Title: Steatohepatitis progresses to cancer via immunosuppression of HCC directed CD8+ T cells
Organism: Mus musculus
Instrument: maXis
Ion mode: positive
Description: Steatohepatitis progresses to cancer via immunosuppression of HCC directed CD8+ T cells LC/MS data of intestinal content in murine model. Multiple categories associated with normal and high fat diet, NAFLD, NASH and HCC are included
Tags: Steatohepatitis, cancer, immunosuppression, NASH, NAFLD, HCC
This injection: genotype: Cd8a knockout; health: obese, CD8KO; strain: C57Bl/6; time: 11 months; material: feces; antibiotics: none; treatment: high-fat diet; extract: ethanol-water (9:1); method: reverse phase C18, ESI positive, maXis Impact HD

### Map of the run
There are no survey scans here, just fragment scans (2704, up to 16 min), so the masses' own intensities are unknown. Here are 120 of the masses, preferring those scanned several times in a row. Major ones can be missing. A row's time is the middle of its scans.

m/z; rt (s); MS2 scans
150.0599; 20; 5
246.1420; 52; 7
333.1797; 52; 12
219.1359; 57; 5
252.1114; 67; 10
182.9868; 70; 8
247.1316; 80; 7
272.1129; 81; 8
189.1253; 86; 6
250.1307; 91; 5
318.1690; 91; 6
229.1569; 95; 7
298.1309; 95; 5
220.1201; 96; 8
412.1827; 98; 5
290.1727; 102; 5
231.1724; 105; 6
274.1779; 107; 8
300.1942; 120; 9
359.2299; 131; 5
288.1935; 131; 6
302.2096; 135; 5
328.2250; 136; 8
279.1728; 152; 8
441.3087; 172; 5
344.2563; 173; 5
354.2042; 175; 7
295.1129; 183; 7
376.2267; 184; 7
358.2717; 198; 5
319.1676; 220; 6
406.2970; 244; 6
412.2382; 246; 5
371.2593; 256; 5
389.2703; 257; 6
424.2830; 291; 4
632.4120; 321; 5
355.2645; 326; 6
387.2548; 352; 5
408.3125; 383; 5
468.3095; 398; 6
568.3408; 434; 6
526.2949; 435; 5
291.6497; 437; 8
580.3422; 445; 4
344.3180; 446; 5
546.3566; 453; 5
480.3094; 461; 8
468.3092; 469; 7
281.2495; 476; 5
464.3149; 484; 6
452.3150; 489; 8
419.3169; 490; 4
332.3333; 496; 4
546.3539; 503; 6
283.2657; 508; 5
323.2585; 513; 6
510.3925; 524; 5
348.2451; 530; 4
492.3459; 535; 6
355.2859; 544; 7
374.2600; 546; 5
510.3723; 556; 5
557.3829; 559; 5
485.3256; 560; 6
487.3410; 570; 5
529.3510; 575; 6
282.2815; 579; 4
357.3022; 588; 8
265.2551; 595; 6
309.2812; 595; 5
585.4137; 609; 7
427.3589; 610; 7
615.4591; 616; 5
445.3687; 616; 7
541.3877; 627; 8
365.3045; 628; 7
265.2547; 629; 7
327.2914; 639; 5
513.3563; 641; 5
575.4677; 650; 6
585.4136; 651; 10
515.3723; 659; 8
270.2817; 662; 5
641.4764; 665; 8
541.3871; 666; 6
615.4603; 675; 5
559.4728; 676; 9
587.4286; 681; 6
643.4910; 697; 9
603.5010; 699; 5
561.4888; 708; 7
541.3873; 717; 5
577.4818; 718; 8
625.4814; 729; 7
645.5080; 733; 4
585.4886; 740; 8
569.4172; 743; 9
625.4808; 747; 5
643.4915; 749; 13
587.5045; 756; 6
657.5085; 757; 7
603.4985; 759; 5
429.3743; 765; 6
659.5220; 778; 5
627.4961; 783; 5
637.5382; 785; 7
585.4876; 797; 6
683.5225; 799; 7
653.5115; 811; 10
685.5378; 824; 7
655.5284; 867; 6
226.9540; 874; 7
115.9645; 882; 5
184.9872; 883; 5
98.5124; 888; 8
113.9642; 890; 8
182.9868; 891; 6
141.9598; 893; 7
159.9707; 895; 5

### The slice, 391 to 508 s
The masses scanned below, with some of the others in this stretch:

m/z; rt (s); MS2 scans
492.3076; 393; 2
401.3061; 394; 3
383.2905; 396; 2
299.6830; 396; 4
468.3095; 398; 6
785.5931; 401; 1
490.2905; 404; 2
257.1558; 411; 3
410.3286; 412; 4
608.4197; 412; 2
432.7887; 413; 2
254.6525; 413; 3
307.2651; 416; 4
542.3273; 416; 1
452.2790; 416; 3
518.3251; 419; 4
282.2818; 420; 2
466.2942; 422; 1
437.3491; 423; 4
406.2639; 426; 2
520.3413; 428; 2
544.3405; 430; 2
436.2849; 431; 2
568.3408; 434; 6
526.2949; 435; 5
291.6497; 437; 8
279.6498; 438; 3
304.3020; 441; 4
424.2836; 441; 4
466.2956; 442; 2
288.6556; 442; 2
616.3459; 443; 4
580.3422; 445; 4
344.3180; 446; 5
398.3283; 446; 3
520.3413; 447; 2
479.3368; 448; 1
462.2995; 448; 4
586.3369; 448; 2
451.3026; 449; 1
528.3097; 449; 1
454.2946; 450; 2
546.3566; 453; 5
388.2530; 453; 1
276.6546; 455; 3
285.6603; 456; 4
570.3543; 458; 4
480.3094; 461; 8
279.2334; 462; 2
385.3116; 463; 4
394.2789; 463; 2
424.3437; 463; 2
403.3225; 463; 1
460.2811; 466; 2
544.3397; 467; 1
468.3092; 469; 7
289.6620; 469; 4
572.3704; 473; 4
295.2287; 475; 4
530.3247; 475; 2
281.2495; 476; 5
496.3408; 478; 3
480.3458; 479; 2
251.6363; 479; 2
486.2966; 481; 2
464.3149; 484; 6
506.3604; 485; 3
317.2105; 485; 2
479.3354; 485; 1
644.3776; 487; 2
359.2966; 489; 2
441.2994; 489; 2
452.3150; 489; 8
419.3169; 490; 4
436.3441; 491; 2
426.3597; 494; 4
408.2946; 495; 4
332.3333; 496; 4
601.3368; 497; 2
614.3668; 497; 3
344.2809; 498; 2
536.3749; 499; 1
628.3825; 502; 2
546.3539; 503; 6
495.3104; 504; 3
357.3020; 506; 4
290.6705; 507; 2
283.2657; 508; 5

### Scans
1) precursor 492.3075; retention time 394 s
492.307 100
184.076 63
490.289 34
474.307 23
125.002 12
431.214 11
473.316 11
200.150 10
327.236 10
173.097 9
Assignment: Tentatively the lipid LPC 16:2 (C24H46NO7P, [M+H]+).

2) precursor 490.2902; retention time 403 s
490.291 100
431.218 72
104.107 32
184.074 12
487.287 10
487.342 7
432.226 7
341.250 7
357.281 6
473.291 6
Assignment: Lipid PC O-14:0 (C22H46NO7P, [M+Na]+); chains and positions are not fixed.
Fragment ions:
  490.291 C22H46NNaO7P+ precursor
  431.218 C19H37NaO7P+ loss of C3H9N
  104.107 C5H14NO+

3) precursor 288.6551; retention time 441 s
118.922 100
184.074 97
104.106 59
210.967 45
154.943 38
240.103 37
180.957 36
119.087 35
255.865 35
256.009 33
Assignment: Not annotated.

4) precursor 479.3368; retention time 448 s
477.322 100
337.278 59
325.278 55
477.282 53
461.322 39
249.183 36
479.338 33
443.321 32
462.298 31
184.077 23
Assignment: Tentative composition C28H47O6+.

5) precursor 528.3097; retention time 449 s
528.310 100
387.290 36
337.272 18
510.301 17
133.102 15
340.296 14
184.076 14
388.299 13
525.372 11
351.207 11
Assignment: Tentative composition C27H47NO7P+.
Fragment ions:
  528.310 C27H47NO7P+ precursor
  510.301 C27H45NO6P+ loss of H2O
  388.299 C21H43NO3P+
  387.290 C25H39O3+
  133.102 C10H13+

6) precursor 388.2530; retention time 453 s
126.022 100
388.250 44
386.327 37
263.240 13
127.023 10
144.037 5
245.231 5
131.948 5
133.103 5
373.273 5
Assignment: C20H38NO4S+; most likely C20H37NO4S as [M+H]+. No structure assigned. Likely class: Fatty Acyls.
Fragment ions:
  388.250 C20H38NO4S+ precursor
  263.240 C18H31O+
  245.231 C15H33S+
  133.103 C10H13+
  126.022 C2H8NO3S+

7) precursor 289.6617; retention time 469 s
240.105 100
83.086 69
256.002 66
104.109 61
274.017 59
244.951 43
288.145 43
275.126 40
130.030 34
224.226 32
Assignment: Fragments with one fitting formula: 83.086 C6H11+.

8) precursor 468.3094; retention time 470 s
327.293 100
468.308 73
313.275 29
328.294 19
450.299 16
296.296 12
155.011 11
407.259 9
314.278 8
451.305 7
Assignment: Lipid: LPE 17:0 (C22H46NO7P, [M+H]+).
Fragment ions:
  468.308 C22H47NO7P+ precursor
  450.299 C22H45NO6P+ loss of H2O
  407.259 C20H40O6P+ loss of C2H7NO
  327.293 C20H39O3+
  313.275 C19H37O3+
  296.296 C19H38NO+
  155.011 C3H8O5P+

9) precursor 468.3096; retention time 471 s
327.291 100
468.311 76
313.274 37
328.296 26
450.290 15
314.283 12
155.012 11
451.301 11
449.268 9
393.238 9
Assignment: Fragments are those of a lysophosphatidylethanolamine. Mass fits LPE 17:0, C22H46NO7P, as [M+H]+.
Fragment ions:
  468.311 C22H47NO7P+ precursor
  327.291 C20H39O3+
  313.274 C19H37O3+
  155.012 C3H8O5P+

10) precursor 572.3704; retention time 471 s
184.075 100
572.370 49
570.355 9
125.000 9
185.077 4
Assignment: Lipid: LPC 22:4 (C30H54NO7P, [M+H]+).
Fragment ions:
  572.370 C30H55NO7P+ precursor
  125.000 C2H6O4P+

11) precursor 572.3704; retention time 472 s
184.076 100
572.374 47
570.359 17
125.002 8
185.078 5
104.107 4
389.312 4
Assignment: Fragments are those of a lysophosphatidylcholine. Mass fits LPC 22:4, C30H54NO7P, as [M+H]+.
Fragment ions:
  572.374 C30H55NO7P+ precursor
  184.076 C12H10NO+
  125.002 C2H6O4P+
  104.107 C5H14NO+

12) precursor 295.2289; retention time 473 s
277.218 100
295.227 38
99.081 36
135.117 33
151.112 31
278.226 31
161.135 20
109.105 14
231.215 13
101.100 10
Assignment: Composition C18H31O3+; not identified further.
Fragment ions:
  295.227 C18H31O3+ precursor
  277.218 C18H29O2+ loss of H2O
  151.112 C10H15O+
  135.117 C10H15+
  99.081 C6H11O+

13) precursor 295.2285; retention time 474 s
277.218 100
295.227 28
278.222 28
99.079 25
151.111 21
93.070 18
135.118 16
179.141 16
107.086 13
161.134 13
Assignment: Composition C18H31O3+; not identified further.
Fragment ions:
  295.227 C18H31O3+ precursor
  277.218 C18H29O2+ loss of H2O
  161.134 C12H17+
  135.118 C10H15+
  107.086 C8H11+
  93.070 C7H9+

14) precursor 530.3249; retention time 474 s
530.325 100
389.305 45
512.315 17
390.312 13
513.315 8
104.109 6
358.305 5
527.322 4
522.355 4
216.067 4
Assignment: Fragments are those of a lysophosphatidylethanolamine. Mass fits LPE 22:4, C27H48NO7P, as [M+H]+.
Fragment ions:
  530.325 C27H49NO7P+ precursor
  512.315 C27H47NO6P+ loss of H2O
  389.305 C25H41O3+
  216.067 C12H10NO3+

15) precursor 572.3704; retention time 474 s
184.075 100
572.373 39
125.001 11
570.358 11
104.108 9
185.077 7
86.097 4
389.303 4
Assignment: Lipid LPC 22:4 (C30H54NO7P, [M+H]+); chains and positions are not fixed.
Fragment ions:
  572.373 C30H55NO7P+ precursor
  184.075 C5H15NO4P+
  125.001 C2H6O4P+
  104.108 C5H14NO+
  86.097 C5H12N+

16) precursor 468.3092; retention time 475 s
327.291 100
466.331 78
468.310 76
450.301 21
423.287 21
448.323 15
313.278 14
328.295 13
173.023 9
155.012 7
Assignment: Fragments are those of a lysophosphatidylethanolamine. Mass fits LPE 17:0, C22H46NO7P, as [M+H]+.
Fragment ions:
  468.310 C22H47NO7P+ precursor
  450.301 C22H45NO6P+ loss of H2O
  423.287 C21H44O6P+ loss of CH3NO
  327.291 C20H39O3+
  173.023 C3H10O6P+
  155.012 C3H8O5P+

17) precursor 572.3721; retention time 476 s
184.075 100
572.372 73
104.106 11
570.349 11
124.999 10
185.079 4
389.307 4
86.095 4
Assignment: Level 3: LPC 22:4 | C30H54NO7P | [M+H]+.
Fragment ions:
  572.372 C30H55NO7P+ precursor
  389.307 C25H41O3+
  124.999 C2H6O4P+
  104.106 C5H14NO+

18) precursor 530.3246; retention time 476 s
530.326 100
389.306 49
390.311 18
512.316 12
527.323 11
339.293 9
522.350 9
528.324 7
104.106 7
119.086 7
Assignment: Composition C27H49NO7P+; not identified further.
Fragment ions:
  512.316 C27H47NO6P+ loss of H2O
  389.306 C25H41O3+
  119.086 C9H11+
  104.106 C5H14NO+

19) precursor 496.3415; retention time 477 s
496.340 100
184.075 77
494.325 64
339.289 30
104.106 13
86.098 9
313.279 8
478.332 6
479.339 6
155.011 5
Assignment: Composition C24H51NO7P+; not identified further.
Fragment ions:
  496.340 C24H51NO7P+ precursor
  478.332 C24H49NO6P+ loss of H2O
  339.289 C21H39O3+
  155.011 C3H8O5P+
  86.098 C5H12N+

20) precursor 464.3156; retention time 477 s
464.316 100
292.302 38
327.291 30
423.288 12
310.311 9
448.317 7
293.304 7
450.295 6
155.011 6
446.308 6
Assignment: Composition C23H47NO6P+; not identified further.
Fragment ions:
  464.316 C23H47NO6P+ precursor
  446.308 C23H45NO5P+ loss of H2O
  423.288 C21H44O6P+ loss of C2H3N
  327.291 C20H39O3+
  310.311 C20H40NO+
  292.302 C20H38N+
  155.011 C3H8O5P+

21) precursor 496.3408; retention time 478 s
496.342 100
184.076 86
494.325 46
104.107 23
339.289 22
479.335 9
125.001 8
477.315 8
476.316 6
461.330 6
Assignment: lysophosphatidylcholine; LPC 16:0; C24H50NO7P; [M+H]+.
Fragment ions:
  496.342 C24H51NO7P+ precursor
  339.289 C21H39O3+
  184.076 C12H10NO+
  125.001 C2H6O4P+
  104.107 C5H14NO+

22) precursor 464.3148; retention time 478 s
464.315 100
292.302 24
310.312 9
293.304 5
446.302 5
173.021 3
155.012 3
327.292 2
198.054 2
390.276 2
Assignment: C23H47NO6P+; most likely C23H46NO6P as [M+H]+. No structure assigned.
Candidates for C23H46NO6P [M+H]+, with the chance of each:
  CCCCCC=CCC=CCCCCCCCCNCCOP(=O)(O)OCC(O)CO (in silico) 0.14
  something else 0.86
Fragment ions:
  464.315 C23H47NO6P+ precursor
  446.302 C23H45NO5P+ loss of H2O
  390.276 C20H41NO4P+ loss of C3H6O2
  327.292 C20H39O3+
  310.312 C20H40NO+
  292.302 C20H38N+
  198.054 C5H13NO5P+
  173.021 C3H10O6P+
  155.012 C3H8O5P+

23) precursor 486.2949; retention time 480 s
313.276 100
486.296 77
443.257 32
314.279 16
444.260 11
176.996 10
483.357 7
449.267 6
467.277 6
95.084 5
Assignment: Appears at about the same time as scan 22, and the two masses fit one molecule, C23H46NO6P, as [M+H]+ there and [M+Na]+ here. Tentatively the lipid LPE O-18:2 (C23H46NO6P, [M+Na]+). A better scan would help confirm this.
Fragment ions:
  486.296 C23H46NNaO6P+ precursor
  443.257 C21H41NaO6P+ loss of C2H5N
  313.276 C19H37O3+

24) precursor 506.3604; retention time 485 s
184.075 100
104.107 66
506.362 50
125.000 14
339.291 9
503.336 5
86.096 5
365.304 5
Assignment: Lipid LPC O-18:2 (C26H52NO6P, [M+H]+); chains and positions are not fixed.
Fragment ions:
  506.362 C26H53NO6P+ precursor
  339.291 C21H39O3+
  184.075 C5H15NO4P+
  125.000 C2H6O4P+
  104.107 C5H14NO+
  86.096 C5H12N+

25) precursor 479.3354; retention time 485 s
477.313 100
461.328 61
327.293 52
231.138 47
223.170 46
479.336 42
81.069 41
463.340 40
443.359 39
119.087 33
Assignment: Tentative composition C28H47O6+. A better scan would help confirm this.

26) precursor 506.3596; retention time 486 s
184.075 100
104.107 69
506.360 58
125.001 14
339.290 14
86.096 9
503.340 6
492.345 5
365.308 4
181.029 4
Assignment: Lipid LPC O-18:2 (C26H52NO6P, [M+H]+); chains and positions are not fixed.
Fragment ions:
  506.360 C26H53NO6P+ precursor
  492.345 C25H51NO6P+ loss of CH2
  365.308 C23H41O3+
  339.290 C21H39O3+
  125.001 C2H6O4P+
  104.107 C5H14NO+
  86.096 C5H12N+

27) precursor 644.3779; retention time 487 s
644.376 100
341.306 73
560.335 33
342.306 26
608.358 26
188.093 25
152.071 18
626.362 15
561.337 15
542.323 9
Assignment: C29H59NO12P+; most likely C29H58NO12P as [M+H]+. No structure assigned.
Candidates for C29H58NO12P [M+H]+, with the chance of each:
  CCCCCCCCCCCCCCCCCC(=O)OCC(O)COP(=O)(O)OCCNCC1(O)OCC(O)C(O)C1O 0.32
  CCCCCCCCCCCCCCCCCC(=O)OC(CO)COP(=O)(O)OCCNCC1(O)OCC(O)C(O)C1O 0.17
  something else 0.51
Fragment ions:
  644.376 C29H59NO12P+ precursor
  608.358 C29H55NO10P+ loss of 2 H2O
  341.306 C21H41O3+
  188.093 C8H14NO4+
  152.071 C8H10NO2+

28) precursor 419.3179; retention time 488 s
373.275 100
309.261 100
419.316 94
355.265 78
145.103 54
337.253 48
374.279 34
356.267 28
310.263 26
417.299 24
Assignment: Level 3: related to the [M+H]+ ion of a known compound, CC(C)C(C)OC(=O)CCC(C)C1CCC2C3CCC4CC(O)CCC4(C)C3CC(=O)C12C, with -C3H6 (-42.0470 Da). That gives C26H42O4 ([M+H]+). The formula is firmer than the structure.
Fragment ions:
  419.316 C26H43O4+ precursor
  373.275 C24H37O3+ loss of C2H6O
  355.265 C24H35O2+
  337.253 C24H33O+
  309.261 C23H33+
  145.103 C11H13+

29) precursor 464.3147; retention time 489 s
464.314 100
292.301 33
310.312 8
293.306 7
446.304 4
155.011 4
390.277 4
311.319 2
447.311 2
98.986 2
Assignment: Appears at about the same time as scan 23, and the two masses fit one molecule, C23H46NO6P, as [M+Na]+ there and [M+H]+ here. So this ion is probably C23H47NO6P+.
Candidates for C23H46NO6P [M+H]+, with the chance of each:
  CCCCCC=CCC=CCCCCCCCCNCCOP(=O)(O)OCC(O)CO (in silico) 0.14
  something else 0.86
Fragment ions:
  464.314 C23H47NO6P+ precursor
  446.304 C23H45NO5P+ loss of H2O
  390.277 C20H41NO4P+ loss of C3H6O2
  310.312 C20H40NO+
  292.301 C20H38N+
  155.011 C3H8O5P+
  98.986 H4O4P+

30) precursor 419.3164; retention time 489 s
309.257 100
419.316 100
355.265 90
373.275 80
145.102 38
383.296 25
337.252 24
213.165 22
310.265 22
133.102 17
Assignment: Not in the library, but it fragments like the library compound (CC(CCC(=O)OCCCO)C1CCC2C3CCC4CC(O)CCC4(C)C3CC(=O)C12C) offset by -30.0106 = -CH2O. So [M+H]+ of C26H42O4. The scaffold is a hypothesis.
Fragment ions:
  419.316 C26H43O4+ precursor
  383.296 C26H39O2+ loss of 2 H2O
  373.275 C24H37O3+ loss of C2H6O
  355.265 C24H35O2+
  337.252 C24H33O+
  309.257 C23H33+
  213.165 C16H21+
  145.102 C11H13+
  133.102 C10H13+

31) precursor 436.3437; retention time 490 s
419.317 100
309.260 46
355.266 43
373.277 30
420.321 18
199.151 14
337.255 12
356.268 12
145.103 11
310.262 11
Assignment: Elutes with scan 28, and together they fit one molecule, C26H42O4, as [M+H]+ there and [M+NH4]+ here. That would make the ion C26H46NO4+.
Candidates for C26H42O4 [M+NH4]+, with the chance of each:
  CCOC(=O)CCC(C)C1CCC2C3CCC4CC(O)CCC4(C)C3CC(=O)C12C (in silico) 0.10
  something else 0.90
Fragment ions:
  419.317 C26H43O4+ loss of NH3
  373.277 C24H37O3+
  355.266 C24H35O2+
  337.255 C24H33O+
  309.260 C23H33+
  199.151 C15H19+
  145.103 C11H13+

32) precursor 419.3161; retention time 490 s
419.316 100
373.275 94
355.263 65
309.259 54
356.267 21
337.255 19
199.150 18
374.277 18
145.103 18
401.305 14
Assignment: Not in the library, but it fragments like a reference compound (CC(CCC(=O)OCCCCC(O)CO)C1CCC2C3CCC4CC(O)CCC4(C)C3CC(=O)C12C) offset by -88.0524 = -C4H8O2. Likely C26H42O4, observed as [M+H]+. Treat the relationship as a lead only.
Fragment ions:
  419.316 C26H43O4+ precursor
  401.305 C26H41O3+ loss of H2O
  373.275 C24H37O3+ loss of C2H6O
  355.263 C24H35O2+
  337.255 C24H33O+
  309.259 C23H33+
  199.150 C15H19+
  145.103 C11H13+

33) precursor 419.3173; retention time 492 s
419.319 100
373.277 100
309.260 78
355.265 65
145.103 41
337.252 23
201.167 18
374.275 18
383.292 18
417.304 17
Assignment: Level 3: related to the [M+H]+ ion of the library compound, CC(CCC(=O)OCC=CCO)C1CCC2C3CCC4CC(O)CCC4(C)C3CC(=O)C12C, with -C2H2O (-42.0106 Da). Ion C26H43O4+, neutral C26H42O4. The scaffold is a hypothesis.
Fragment ions:
  419.319 C26H43O4+ precursor
  373.277 C24H37O3+ loss of C2H6O
  355.265 C24H35O2+
  337.252 C24H33O+
  309.260 C23H33+
  145.103 C11H13+

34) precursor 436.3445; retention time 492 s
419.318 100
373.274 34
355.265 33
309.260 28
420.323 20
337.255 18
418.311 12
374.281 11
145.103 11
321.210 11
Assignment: Appears at about the same time as scan 28, and the two masses fit one molecule, C26H42O4, as [M+H]+ there and [M+NH4]+ here. So this ion is probably C26H46NO4+.
Fragment ions:
  419.318 C26H43O4+ loss of NH3
  373.274 C24H37O3+
  355.265 C24H35O2+
  337.255 C24H33O+
  321.210 C19H29O4+
  309.260 C23H33+
  145.103 C11H13+

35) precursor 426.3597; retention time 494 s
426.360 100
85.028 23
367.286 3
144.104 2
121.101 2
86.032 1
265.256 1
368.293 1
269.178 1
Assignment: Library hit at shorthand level: CAR 18:1 | C25H47NO4 | [M+H]+.
Fragment ions:
  426.360 C25H48NO4+ precursor
  367.286 C22H39O4+ loss of C3H9N
  269.178 C15H25O4+
  265.256 C18H33O+
  85.028 C4H5O2+

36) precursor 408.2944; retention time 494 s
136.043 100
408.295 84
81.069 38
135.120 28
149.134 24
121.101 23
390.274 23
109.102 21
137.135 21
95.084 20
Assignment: C24H42NO2S+; most likely C24H41NO2S as [M+H]+. No structure assigned.
Candidates for C24H41NO2S [M+H]+, with the chance of each:
  COC(=O)C(N)CSCC=C(C)CCC=C(C)CCC=C(C)CCC=C(C)C 0.33
  COC(=O)C(CS)NCC=C(C)CCC=C(C)CCC=C(C)CCC=C(C)C 0.05
  COC(=O)C(N)CSC(C=C(C)CCC=C(C)C)CC=C(C)CCC=C(C)C 0.03
  something else 0.59
Fragment ions:
  408.295 C24H42NO2S+ precursor
  149.134 C11H17+
  136.043 C4H10NO2S+
  121.101 C9H13+
  109.102 C8H13+
  81.069 C6H9+

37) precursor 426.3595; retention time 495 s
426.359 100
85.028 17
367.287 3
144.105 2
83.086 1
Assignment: Composition C25H48NO4+; not identified further. Likely class: Fatty Acyls.
Fragment ions:
  426.359 C25H48NO4+ precursor
  367.287 C22H39O4+ loss of C3H9N
  85.028 C4H5O2+
  83.086 C6H11+

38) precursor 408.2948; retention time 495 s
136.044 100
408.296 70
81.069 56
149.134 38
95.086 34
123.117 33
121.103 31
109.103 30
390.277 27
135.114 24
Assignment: C24H42NO2S+; most likely C24H41NO2S as [M+H]+. No structure assigned. Likely class: Prenol lipids.
Candidates for C24H41NO2S [M+H]+, with the chance of each:
  COC(=O)C(N)CSCC=C(C)CCC=C(C)CCC=C(C)CCC=C(C)C 0.33
  COC(=O)C(CS)NCC=C(C)CCC=C(C)CCC=C(C)CCC=C(C)C 0.05
  COC(=O)C(N)CSC(C=C(C)CCC=C(C)C)CC=C(C)CCC=C(C)C 0.03
  something else 0.59
Fragment ions:
  408.296 C24H42NO2S+ precursor
  149.134 C11H17+
  136.044 C4H10NO2S+
  123.117 C9H15+
  121.103 C9H13+
  109.103 C8H13+
  95.086 C7H11+
  81.069 C6H9+

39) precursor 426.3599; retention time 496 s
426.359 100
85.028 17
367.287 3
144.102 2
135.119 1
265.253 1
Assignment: Composition C25H48NO4+; not identified further. Likely class: Fatty Acyls.
Fragment ions:
  426.359 C25H48NO4+ precursor
  367.287 C22H39O4+ loss of C3H9N
  265.253 C18H33O+
  144.102 C7H14NO2+
  85.028 C4H5O2+

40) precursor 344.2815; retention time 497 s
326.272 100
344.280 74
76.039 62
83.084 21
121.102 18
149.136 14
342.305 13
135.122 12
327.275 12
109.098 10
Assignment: Composition C19H38NO4+; not identified further.
Fragment ions:
  344.280 C19H38NO4+ precursor
  326.272 C19H36NO3+ loss of H2O
  121.102 C9H13+
  76.039 C2H6NO2+

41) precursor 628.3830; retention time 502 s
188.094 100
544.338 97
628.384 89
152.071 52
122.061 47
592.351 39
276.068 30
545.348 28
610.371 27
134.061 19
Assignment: Formula C36H46FN7O2 ([M+H]+), rings plus double bonds: 17. No structure assigned.
Fragment ions:
  628.384 C36H47FN7O2+ precursor
  610.371 C36H45FN7O+ loss of H2O
  276.068 C15H7FN5+

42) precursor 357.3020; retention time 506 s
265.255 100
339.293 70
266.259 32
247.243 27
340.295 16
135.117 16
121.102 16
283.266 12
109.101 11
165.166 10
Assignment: C21H41O4+; most likely C21H40O4 as [M+H]+. No structure assigned.
Fragment ions:
  339.293 C21H39O3+ loss of H2O
  283.266 C18H35O2+ loss of C3H6O2
  265.255 C18H33O+ loss of C3H8O3
  247.243 C18H31+
  165.166 C12H21+
  135.117 C10H15+
  121.102 C9H13+
  109.101 C8H13+

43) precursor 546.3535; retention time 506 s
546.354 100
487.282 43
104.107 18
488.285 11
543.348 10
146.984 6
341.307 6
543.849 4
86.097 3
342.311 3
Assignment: [M+Na]+ of C26H54NO7P. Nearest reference: LPC 18:0; the fit is partial.
Fragment ions:
  546.354 C26H54NNaO7P+ precursor
  487.282 C23H45NaO7P+ loss of C3H9N
  341.307 C21H41O3+
  146.984 C4H4O4P+
  104.107 C5H14NO+
  86.097 C5H12N+

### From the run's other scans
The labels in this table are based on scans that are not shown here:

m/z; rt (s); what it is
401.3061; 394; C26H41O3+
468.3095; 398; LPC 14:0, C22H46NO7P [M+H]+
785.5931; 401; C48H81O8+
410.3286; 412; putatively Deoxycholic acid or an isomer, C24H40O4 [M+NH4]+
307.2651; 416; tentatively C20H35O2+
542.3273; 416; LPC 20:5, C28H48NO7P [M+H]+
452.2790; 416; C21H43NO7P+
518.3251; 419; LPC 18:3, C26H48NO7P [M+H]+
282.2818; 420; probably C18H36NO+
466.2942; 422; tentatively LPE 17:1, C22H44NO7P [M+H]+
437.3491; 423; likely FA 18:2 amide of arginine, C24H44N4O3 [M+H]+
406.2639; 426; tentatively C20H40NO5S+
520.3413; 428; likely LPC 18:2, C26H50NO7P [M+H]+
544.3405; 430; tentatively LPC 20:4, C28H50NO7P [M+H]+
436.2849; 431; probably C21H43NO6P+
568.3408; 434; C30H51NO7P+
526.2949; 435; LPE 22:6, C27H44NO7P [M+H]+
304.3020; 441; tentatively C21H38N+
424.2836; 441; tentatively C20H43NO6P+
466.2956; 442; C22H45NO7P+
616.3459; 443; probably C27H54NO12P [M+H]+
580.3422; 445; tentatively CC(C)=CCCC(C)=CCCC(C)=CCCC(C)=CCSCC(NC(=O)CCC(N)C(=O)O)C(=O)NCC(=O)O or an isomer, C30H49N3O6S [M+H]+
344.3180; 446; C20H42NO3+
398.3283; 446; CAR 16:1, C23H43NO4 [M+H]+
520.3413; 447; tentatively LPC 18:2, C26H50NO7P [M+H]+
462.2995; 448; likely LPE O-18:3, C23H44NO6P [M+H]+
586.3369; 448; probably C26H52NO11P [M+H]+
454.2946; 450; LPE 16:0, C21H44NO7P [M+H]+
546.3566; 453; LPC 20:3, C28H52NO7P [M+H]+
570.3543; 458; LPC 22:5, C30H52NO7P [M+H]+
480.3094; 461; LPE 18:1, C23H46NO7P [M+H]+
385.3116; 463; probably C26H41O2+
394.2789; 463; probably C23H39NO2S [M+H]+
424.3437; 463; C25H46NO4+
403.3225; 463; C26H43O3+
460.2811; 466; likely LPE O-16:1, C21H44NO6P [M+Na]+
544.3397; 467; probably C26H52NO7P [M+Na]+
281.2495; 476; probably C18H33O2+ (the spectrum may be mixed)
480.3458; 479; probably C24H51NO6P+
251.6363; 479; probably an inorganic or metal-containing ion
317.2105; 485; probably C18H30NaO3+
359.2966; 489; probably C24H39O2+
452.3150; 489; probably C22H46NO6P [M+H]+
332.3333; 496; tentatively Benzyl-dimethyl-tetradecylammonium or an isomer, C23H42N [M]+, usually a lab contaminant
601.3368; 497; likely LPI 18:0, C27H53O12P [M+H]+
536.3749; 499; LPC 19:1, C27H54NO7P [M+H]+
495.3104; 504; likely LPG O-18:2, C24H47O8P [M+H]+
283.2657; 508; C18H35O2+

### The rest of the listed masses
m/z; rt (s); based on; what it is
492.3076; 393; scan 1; tentatively LPC 16:2, C24H46NO7P [M+H]+
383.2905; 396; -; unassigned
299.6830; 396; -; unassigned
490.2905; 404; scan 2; PC O-14:0, C22H46NO7P [M+Na]+
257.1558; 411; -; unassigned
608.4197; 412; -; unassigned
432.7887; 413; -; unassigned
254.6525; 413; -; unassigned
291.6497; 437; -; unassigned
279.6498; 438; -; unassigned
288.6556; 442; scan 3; unassigned
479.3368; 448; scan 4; tentatively C28H47O6+
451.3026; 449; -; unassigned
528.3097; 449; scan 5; tentatively C27H47NO7P+
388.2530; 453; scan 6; probably C20H37NO4S [M+H]+
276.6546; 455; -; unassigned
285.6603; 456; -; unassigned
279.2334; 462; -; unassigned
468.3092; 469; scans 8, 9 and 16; LPE 17:0, C22H46NO7P [M+H]+
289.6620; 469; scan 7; unassigned
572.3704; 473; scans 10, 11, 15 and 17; LPC 22:4, C30H54NO7P [M+H]+
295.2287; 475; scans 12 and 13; C18H31O3+
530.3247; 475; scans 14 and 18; LPE 22:4, C27H48NO7P [M+H]+
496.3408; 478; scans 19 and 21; LPC 16:0, C24H50NO7P [M+H]+
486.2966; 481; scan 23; tentatively LPE O-18:2, C23H46NO6P [M+Na]+
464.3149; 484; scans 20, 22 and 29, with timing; probably [M+H]+ of the molecule that gives 486.2966 (tentatively LPE O-18:2)
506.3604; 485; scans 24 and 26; LPC O-18:2, C26H52NO6P [M+H]+
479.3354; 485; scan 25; tentatively C28H47O6+
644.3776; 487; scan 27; probably C29H58NO12P [M+H]+
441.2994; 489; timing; probably [M+Na]+ of the molecule that gives 419.3169 (C26H42O4)
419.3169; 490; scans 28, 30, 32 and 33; probably C26H42O4 [M+H]+
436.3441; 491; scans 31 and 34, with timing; probably [M+NH4]+ of the molecule that gives 419.3169 (C26H42O4)
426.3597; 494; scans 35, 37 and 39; putatively CAR 18:1, C25H47NO4 [M+H]+
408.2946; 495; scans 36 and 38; probably C24H41NO2S [M+H]+
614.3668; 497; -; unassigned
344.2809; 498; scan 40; C19H38NO4+
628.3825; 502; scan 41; probably C36H46FN7O2 [M+H]+
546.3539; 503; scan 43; tentatively LPC 18:0 or an isomer, C26H54NO7P [M+Na]+
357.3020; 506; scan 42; probably C21H40O4 [M+H]+
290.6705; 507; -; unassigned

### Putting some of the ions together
- At 481 s, 2 masses probably come from one molecule, tentatively LPE O-18:2 (C23H46NO6P): 486.2966 [M+Na]+ and 464.3149 [M+H]+.
- At 490 s, 3 masses probably come from one molecule, C26H42O4: 419.3169 [M+H]+, 441.2994 [M+Na]+ and 436.3441 [M+NH4]+.